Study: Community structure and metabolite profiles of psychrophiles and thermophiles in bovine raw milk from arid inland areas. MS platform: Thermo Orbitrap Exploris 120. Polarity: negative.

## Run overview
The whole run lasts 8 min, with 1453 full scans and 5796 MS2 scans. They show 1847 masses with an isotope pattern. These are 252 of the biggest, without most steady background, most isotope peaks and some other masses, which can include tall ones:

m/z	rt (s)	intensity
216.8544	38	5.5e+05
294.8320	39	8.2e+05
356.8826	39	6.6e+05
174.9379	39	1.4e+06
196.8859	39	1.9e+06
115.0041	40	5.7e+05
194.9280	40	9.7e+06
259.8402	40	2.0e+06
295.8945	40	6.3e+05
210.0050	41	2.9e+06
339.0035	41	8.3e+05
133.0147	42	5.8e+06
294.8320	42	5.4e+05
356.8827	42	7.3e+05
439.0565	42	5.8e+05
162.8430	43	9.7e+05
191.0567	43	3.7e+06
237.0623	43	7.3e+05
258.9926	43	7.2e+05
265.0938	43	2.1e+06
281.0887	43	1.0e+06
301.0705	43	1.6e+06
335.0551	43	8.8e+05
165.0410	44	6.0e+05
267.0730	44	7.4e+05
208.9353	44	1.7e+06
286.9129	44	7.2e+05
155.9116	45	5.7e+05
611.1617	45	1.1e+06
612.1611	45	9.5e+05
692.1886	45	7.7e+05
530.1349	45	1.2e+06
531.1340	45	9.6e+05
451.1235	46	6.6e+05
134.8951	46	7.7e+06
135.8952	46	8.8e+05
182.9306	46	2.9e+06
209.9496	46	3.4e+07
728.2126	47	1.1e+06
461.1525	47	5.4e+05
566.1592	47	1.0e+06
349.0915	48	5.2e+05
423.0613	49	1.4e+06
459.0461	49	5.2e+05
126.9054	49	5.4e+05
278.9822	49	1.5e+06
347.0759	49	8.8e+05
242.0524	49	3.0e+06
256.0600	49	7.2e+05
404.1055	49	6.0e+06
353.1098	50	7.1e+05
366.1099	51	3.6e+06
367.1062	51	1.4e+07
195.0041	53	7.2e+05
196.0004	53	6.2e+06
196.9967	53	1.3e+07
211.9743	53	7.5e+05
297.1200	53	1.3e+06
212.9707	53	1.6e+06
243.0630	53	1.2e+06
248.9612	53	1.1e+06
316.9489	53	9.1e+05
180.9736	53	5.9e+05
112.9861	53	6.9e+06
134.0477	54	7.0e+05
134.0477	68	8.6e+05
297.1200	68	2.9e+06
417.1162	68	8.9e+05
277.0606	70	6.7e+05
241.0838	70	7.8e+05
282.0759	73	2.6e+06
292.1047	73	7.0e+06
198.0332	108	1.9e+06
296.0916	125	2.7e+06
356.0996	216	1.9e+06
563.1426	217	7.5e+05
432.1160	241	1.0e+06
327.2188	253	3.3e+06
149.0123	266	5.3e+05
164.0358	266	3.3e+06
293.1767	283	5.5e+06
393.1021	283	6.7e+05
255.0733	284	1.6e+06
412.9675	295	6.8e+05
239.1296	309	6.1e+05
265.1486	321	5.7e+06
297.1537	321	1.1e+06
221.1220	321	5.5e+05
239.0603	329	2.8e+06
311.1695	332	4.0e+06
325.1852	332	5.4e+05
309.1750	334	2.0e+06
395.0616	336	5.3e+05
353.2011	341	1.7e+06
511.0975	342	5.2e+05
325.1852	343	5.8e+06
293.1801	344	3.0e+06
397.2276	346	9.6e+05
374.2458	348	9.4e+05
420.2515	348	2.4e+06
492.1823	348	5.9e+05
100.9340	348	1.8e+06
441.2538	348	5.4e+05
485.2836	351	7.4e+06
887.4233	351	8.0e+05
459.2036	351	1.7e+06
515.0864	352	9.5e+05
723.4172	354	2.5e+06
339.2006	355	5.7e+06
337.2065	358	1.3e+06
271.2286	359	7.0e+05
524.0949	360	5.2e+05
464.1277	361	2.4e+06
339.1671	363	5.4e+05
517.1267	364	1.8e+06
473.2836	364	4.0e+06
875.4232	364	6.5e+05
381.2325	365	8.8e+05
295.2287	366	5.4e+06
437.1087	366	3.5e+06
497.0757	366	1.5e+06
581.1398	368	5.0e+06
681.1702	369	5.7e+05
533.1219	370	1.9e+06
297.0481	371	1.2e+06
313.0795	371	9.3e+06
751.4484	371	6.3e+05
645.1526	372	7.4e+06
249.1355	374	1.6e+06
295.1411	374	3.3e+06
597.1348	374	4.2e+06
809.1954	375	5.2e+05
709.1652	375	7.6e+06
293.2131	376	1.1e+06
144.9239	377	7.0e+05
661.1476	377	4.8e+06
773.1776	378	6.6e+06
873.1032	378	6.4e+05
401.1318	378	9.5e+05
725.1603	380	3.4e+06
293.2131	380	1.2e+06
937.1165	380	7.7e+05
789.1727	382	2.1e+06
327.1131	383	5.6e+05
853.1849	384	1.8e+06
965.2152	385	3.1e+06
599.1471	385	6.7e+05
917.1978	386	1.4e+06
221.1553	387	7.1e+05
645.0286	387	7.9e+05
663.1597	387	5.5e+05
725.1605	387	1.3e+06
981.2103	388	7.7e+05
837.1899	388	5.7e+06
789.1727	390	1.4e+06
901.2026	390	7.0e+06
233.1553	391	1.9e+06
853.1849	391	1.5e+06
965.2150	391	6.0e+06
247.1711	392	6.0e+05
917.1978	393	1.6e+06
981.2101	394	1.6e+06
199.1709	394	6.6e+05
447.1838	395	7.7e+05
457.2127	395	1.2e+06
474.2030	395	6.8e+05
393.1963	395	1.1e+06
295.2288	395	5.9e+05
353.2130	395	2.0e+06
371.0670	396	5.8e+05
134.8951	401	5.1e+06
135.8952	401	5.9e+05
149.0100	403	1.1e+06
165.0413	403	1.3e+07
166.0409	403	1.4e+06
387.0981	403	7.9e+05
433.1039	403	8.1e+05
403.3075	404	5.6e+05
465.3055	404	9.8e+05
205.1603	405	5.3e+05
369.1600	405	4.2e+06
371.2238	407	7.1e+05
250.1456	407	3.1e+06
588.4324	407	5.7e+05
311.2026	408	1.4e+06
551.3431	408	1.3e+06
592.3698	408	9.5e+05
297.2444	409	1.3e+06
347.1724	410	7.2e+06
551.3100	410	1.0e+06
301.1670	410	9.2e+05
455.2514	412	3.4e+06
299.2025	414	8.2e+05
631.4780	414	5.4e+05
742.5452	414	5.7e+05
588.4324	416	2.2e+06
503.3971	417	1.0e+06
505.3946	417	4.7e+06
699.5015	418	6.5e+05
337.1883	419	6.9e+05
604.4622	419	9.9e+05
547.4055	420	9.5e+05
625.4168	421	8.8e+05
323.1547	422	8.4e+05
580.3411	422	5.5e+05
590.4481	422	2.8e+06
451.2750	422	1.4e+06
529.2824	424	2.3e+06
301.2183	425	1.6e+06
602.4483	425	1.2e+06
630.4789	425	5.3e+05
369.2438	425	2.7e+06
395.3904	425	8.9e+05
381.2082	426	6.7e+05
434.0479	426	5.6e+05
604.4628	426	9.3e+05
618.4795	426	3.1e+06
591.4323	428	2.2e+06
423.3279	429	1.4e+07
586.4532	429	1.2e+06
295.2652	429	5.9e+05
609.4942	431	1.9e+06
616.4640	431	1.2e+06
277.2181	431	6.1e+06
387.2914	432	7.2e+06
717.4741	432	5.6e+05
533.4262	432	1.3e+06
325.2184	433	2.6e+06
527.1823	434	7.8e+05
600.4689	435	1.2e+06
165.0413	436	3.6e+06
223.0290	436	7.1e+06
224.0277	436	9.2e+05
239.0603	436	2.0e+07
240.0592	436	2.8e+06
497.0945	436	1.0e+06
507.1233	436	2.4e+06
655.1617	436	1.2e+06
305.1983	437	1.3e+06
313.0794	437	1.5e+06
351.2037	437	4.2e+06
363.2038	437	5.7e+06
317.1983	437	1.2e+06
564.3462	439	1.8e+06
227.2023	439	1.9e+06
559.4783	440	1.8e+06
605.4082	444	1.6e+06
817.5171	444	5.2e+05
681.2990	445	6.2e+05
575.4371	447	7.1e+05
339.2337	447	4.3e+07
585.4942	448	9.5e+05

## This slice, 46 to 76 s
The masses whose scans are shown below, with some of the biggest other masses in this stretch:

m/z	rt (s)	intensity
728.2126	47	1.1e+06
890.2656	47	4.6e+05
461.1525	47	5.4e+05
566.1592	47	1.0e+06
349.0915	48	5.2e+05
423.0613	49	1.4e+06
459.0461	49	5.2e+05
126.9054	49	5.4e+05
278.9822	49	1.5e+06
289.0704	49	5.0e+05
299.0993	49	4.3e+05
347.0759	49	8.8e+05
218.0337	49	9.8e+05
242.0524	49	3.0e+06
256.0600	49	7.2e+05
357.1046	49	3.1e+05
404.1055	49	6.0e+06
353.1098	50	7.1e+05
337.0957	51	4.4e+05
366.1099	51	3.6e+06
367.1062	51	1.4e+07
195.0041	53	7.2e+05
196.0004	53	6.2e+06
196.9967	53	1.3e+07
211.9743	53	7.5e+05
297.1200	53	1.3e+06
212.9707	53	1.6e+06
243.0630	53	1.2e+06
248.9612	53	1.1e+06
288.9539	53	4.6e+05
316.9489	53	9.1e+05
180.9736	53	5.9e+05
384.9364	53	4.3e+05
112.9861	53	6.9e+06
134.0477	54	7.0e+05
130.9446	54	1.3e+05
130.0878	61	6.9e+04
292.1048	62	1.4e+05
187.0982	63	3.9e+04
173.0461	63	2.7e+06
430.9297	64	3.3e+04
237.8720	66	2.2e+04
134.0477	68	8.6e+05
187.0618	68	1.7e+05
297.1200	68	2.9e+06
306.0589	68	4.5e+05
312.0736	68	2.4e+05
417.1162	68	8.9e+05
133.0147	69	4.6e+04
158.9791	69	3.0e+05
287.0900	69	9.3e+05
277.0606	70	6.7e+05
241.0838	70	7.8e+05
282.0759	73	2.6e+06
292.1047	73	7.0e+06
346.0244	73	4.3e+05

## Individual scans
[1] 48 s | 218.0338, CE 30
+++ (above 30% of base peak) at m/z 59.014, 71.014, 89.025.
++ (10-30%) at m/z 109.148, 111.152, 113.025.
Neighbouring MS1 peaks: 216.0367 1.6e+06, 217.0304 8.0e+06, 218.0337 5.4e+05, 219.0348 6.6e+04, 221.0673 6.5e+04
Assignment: Tentative formulas, best first: C6H9N3O4P-, score 0.16.

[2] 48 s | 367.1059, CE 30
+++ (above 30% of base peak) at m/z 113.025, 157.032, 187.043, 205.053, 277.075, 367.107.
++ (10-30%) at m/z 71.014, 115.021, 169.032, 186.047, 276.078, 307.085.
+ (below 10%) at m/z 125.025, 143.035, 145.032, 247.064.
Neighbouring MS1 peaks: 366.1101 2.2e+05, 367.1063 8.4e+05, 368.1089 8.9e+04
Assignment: Mass differences fit C2H4O2 to 307.085, C6H10O5 to 205.053, C6H12O6 to 187.043.

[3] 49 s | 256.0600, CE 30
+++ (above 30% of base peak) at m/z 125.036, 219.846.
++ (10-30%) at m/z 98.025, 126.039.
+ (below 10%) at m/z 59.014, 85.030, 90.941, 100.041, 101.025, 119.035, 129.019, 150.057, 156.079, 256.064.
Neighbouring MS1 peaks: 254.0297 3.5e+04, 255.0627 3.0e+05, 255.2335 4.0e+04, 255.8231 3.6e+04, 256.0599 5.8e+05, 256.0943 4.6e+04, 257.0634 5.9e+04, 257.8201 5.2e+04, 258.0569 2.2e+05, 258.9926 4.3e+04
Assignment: Unassigned.

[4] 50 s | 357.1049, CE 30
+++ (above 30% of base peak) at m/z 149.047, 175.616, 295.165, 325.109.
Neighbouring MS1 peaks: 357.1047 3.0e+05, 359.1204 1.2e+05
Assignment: Tentative composition C12H21O12-. Much of the strong signal is not assigned to this ion.

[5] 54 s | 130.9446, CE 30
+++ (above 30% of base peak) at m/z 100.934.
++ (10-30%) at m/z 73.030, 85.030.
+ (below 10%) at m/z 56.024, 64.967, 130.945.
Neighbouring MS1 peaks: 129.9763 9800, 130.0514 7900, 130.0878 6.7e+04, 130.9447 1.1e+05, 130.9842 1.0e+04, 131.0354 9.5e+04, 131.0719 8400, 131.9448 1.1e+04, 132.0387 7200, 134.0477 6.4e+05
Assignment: Mass differences fit CH2O to 100.934. The spectrum may be mixed.

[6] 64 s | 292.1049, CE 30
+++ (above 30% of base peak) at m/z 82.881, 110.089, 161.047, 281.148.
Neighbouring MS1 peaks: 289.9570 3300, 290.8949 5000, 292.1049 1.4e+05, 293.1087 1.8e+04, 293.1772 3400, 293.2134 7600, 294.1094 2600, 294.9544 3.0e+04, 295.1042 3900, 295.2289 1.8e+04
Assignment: Tentative composition C11H18NO8-. Much of the strong signal is not assigned to this ion.

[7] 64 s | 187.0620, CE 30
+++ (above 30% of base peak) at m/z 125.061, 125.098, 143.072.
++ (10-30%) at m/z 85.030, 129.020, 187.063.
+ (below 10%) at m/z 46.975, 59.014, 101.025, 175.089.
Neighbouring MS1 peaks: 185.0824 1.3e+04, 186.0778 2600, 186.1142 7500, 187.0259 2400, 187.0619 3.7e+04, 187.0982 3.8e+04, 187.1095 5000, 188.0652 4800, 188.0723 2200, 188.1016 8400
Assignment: Mass differences fit CO2 to 143.072. Fragment formulas: 143.072 C7H11O3-, 129.020 C5H5O4-, 125.061 C7H9O2-, 85.030 C4H5O2-. C8H11O5-; most likely C8H12O5 as [M-H]-. No structure assigned. The spectrum may be mixed.

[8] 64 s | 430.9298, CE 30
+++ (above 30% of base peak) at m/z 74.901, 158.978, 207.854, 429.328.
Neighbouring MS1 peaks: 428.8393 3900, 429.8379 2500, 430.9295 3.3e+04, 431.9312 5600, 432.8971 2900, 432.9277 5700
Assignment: Reads as inorganic or metal-containing ion.

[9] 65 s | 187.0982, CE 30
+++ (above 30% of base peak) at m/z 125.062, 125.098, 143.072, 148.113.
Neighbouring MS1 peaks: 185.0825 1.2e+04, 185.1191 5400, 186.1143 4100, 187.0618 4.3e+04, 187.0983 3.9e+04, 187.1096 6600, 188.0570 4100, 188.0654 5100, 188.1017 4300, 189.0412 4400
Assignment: C9H15O4-; most likely C9H16O4 as [M-H]-. No structure assigned. The spectrum may be mixed.
Candidates for C9H16O4 [M-H]-, with the chance of each: 36% Azelaic acid, O=C(O)CCCCCCCC(=O)O; 64% something else

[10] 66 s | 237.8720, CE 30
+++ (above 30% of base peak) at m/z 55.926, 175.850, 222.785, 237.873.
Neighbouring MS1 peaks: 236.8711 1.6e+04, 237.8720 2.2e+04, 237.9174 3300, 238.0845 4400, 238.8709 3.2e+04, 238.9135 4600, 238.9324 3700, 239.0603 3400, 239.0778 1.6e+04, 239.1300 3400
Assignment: Reads as inorganic or metal-containing ion. This scan alone may not settle the call.

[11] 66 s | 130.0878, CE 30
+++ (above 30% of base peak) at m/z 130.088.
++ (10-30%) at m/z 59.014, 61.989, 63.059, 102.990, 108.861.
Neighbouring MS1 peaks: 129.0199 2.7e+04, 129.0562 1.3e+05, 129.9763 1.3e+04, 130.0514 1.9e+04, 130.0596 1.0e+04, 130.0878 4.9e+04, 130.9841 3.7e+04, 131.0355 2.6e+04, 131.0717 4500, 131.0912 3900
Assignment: Composition C6H12NO2-; not identified further.

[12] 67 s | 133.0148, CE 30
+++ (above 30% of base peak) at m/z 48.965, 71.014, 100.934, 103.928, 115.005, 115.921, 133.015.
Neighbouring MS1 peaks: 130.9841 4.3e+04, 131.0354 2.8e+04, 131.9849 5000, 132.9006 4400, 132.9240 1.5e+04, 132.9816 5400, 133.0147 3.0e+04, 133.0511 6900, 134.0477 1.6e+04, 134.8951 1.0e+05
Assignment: Mass differences fit H2O to 115.005. Assigned product ions: 115.005 C4H3O4-, 71.014 C3H3O2-. C4H5O5-; most likely C4H6O5 as [M-H]-. No structure assigned. The spectrum may be mixed.

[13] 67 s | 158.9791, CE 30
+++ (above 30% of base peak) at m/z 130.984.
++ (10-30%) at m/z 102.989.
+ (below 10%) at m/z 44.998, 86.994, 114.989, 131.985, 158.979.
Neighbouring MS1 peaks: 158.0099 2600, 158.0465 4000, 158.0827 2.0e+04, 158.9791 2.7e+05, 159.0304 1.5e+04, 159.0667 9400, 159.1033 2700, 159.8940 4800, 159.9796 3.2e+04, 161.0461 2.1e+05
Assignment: Reads as magnesium adduct ion (MgC3H3O6-).

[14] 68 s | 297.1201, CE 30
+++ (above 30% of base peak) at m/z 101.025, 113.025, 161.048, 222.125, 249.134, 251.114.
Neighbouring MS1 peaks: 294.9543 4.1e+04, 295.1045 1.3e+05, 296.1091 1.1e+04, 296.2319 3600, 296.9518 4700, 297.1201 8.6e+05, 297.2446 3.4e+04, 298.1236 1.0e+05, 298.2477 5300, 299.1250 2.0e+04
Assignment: Fragment formulas: 251.114 C10H19O7-, 113.025 C5H5O3-, 101.025 C4H5O3-. Composition C11H21O9-; not identified further.

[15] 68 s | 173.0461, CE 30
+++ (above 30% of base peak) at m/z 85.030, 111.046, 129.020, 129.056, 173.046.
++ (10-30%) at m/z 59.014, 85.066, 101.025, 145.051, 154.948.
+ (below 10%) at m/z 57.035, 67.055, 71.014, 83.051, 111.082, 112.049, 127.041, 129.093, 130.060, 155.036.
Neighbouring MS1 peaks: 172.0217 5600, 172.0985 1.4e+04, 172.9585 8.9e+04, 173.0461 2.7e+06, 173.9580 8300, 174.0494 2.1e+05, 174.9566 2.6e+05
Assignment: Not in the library, but it fragments like 3-Hydroxyglutaric acid (O=C(O)CC(O)CC(=O)O) offset by +26.0157 = +C2H2. Formula C7H10O5, [M-H]-. The scaffold is a hypothesis.

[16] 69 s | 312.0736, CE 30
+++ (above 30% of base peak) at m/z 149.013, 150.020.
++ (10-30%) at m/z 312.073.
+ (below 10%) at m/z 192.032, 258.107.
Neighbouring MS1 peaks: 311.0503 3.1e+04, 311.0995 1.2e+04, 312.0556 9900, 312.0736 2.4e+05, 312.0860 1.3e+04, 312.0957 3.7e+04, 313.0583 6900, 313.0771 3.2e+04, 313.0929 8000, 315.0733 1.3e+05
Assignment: Mass differences fit C6H10O5 to 150.020. Tentatively OCC1OC(Oc2ccc3nc(O)oc3c2)C(O)C(O)C1O or a related isomer (C13H15NO8, [M-H]-).
Candidates for C13H15NO8 [M-H]-, with the chance of each: 30% OCC1OC(Oc2ccc3nc(O)oc3c2)C(O)C(O)C1O; 15% OCC1OC(Oc2ccc3oc(O)nc3c2)C(O)C(O)C1O; 12% O=c1[nH]c2c(OC3OC(CO)C(O)C(O)C3O)cccc2o1; 43% something else

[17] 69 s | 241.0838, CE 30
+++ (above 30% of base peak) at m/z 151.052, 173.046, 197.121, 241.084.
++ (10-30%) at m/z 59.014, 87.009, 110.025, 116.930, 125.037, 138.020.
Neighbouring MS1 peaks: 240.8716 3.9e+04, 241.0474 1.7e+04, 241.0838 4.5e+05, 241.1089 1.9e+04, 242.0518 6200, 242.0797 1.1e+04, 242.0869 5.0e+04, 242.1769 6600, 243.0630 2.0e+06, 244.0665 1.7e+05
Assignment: Fragment formulas: 173.046 C7H9O5-, 151.052 C7H7N2O2-, 138.020 C6H4NO3-, 125.037 C5H5N2O2-, 110.025 C5H4NO2-, 59.014 C2H3O2-. Likely Thymidine, Cc1cn(C2CC(O)C(CO)O2)c(=O)[nH]c1=O (C10H14N2O5, [M-H]-). Likely class: Pyrimidine nucleosides.
Candidates for C10H14N2O5 [M-H]-, with the chance of each: 79% Thymidine, Cc1cn(C2CC(O)C(CO)O2)c(=O)[nH]c1=O; 4% Cn1cc(C2CC(O)C(CO)O2)c(O)nc1=O; 17% something else

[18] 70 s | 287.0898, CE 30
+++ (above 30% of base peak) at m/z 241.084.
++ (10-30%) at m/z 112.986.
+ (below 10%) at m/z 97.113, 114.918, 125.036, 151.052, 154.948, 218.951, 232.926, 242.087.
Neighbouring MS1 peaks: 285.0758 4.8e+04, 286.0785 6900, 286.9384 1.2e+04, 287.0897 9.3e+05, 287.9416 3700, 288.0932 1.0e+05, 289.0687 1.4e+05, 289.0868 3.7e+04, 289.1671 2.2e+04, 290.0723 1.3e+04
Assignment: Comes out with scan 17, and the two masses fit one molecule, C10H14N2O5, as [M-H]- there and [M+HCOO]- here. The ion is then C11H15N2O7-.

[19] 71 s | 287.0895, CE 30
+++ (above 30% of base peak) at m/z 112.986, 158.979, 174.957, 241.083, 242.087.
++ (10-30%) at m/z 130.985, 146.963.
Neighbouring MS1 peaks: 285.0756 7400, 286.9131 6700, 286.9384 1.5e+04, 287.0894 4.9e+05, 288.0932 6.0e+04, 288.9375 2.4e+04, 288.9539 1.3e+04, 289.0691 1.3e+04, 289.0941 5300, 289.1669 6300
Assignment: Elutes with scan 17, and the two masses fit one molecule, C10H14N2O5, as [M-H]- there and [M+HCOO]- here. That would make the ion C11H15N2O7-.

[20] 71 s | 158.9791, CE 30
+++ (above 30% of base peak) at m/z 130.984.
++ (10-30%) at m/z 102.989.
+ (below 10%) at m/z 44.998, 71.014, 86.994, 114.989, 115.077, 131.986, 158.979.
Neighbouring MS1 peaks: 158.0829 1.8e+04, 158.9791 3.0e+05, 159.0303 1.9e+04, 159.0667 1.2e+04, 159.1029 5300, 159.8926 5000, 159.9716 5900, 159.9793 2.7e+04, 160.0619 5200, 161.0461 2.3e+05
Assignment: Reads as magnesium adduct ion (MgC3H3O6-).

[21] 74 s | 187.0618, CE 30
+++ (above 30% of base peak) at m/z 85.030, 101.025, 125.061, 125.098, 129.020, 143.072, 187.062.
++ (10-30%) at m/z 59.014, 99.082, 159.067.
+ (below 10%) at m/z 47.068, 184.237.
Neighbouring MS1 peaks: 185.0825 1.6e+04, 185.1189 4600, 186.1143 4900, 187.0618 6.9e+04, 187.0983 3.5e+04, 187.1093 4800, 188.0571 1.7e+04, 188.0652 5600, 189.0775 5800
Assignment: Mass differences fit CO to 159.067, CO2 to 143.072. Fragments: 143.072 C7H11O3-, 125.061 C7H9O2-. C8H11O5-; most likely C8H12O5 as [M-H]-. No structure assigned.
Candidates for C8H12O5 [M-H]-, with the chance of each: 17% 5-ethyl-5-hydroxy-2,2-dimethyl-1,3-dioxane-4,6-dione, CCC1(O)C(=O)OC(C)(C)OC1=O; 11% 3-(2,2-dimethyl-5-oxo-1,3-dioxolan-4-yl)propanoic acid, CC1(C)OC(=O)C(CCC(=O)O)O1; 72% something else

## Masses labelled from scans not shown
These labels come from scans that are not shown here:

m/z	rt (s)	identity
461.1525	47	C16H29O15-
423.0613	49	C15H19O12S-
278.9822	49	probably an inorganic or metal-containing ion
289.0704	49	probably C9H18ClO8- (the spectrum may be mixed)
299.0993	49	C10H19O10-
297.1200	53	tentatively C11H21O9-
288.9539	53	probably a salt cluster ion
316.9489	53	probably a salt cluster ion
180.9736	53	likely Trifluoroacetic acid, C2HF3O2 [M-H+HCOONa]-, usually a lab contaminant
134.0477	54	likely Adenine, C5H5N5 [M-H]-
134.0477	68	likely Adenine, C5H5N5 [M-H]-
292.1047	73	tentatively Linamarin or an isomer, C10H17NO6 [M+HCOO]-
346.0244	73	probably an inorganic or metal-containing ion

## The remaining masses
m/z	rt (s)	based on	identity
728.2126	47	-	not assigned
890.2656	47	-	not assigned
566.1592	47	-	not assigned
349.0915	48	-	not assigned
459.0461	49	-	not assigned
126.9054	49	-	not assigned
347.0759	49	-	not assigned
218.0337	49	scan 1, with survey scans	probably an isotope peak of 215.0334
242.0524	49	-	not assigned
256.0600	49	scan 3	not assigned
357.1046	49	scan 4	tentatively C12H21O12- (the spectrum may be mixed)
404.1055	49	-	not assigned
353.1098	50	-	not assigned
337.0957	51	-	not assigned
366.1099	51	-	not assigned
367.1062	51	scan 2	not assigned
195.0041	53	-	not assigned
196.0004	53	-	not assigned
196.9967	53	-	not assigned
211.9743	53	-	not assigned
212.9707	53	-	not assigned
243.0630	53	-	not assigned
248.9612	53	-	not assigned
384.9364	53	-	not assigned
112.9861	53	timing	probably [M-H]- of the molecule that gives 180.9736 (likely Trifluoroacetic acid), usually a lab contaminant
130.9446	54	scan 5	not assigned
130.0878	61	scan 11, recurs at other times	probably C6H12NO2- (perhaps background, or a peak's tail)
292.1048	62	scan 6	tentatively C11H18NO8- (the spectrum may be mixed)
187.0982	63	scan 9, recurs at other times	probably C9H16O4 [M-H]- (the spectrum may be mixed) (perhaps background, or a peak's tail)
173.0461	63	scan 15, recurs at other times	probably C7H10O5 [M-H]- (perhaps background, or a peak's tail)
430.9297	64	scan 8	probably an inorganic or metal-containing ion
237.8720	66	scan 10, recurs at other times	probably an inorganic or metal-containing ion (perhaps background, or a peak's tail)
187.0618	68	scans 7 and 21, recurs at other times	probably C8H12O5 [M-H]- (the spectrum may be mixed) (perhaps background, or a peak's tail)
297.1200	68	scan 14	C11H21O9-
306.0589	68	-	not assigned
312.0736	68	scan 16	tentatively OCC1OC(Oc2ccc3nc(O)oc3c2)C(O)C(O)C1O or an isomer, C13H15NO8 [M-H]-
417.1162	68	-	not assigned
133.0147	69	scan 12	probably C4H6O5 [M-H]- (the spectrum may be mixed)
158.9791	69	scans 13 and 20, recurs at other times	probably a magnesium adduct ion (perhaps background, or a peak's tail)
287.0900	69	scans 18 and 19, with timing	probably [M+HCOO]- of the molecule that gives 241.0838 (likely Thymidine)
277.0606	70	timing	probably [M+Cl]- of the molecule that gives 241.0838 (likely Thymidine)
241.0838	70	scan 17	likely Thymidine, C10H14N2O5 [M-H]-
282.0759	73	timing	probably [M+Cl]- of the molecule that gives 292.1047 (tentatively Linamarin or an isomer)

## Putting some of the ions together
- At 53 s, 2 masses probably come from one molecule, likely Trifluoroacetic acid (C2HF3O2), usually a lab contaminant: 180.9736 [M-H+HCOONa]- and 112.9861 [M-H]-.
- At 70 s, 3 masses probably come from one molecule, likely Thymidine (C10H14N2O5): 241.0838 [M-H]-, 287.0900 [M+HCOO]- and 277.0606 [M+Cl]-.
- At 73 s, 2 masses probably come from one molecule, tentatively Linamarin or an isomer (C10H17NO6): 292.1047 [M+HCOO]- and 282.0759 [M+Cl]-.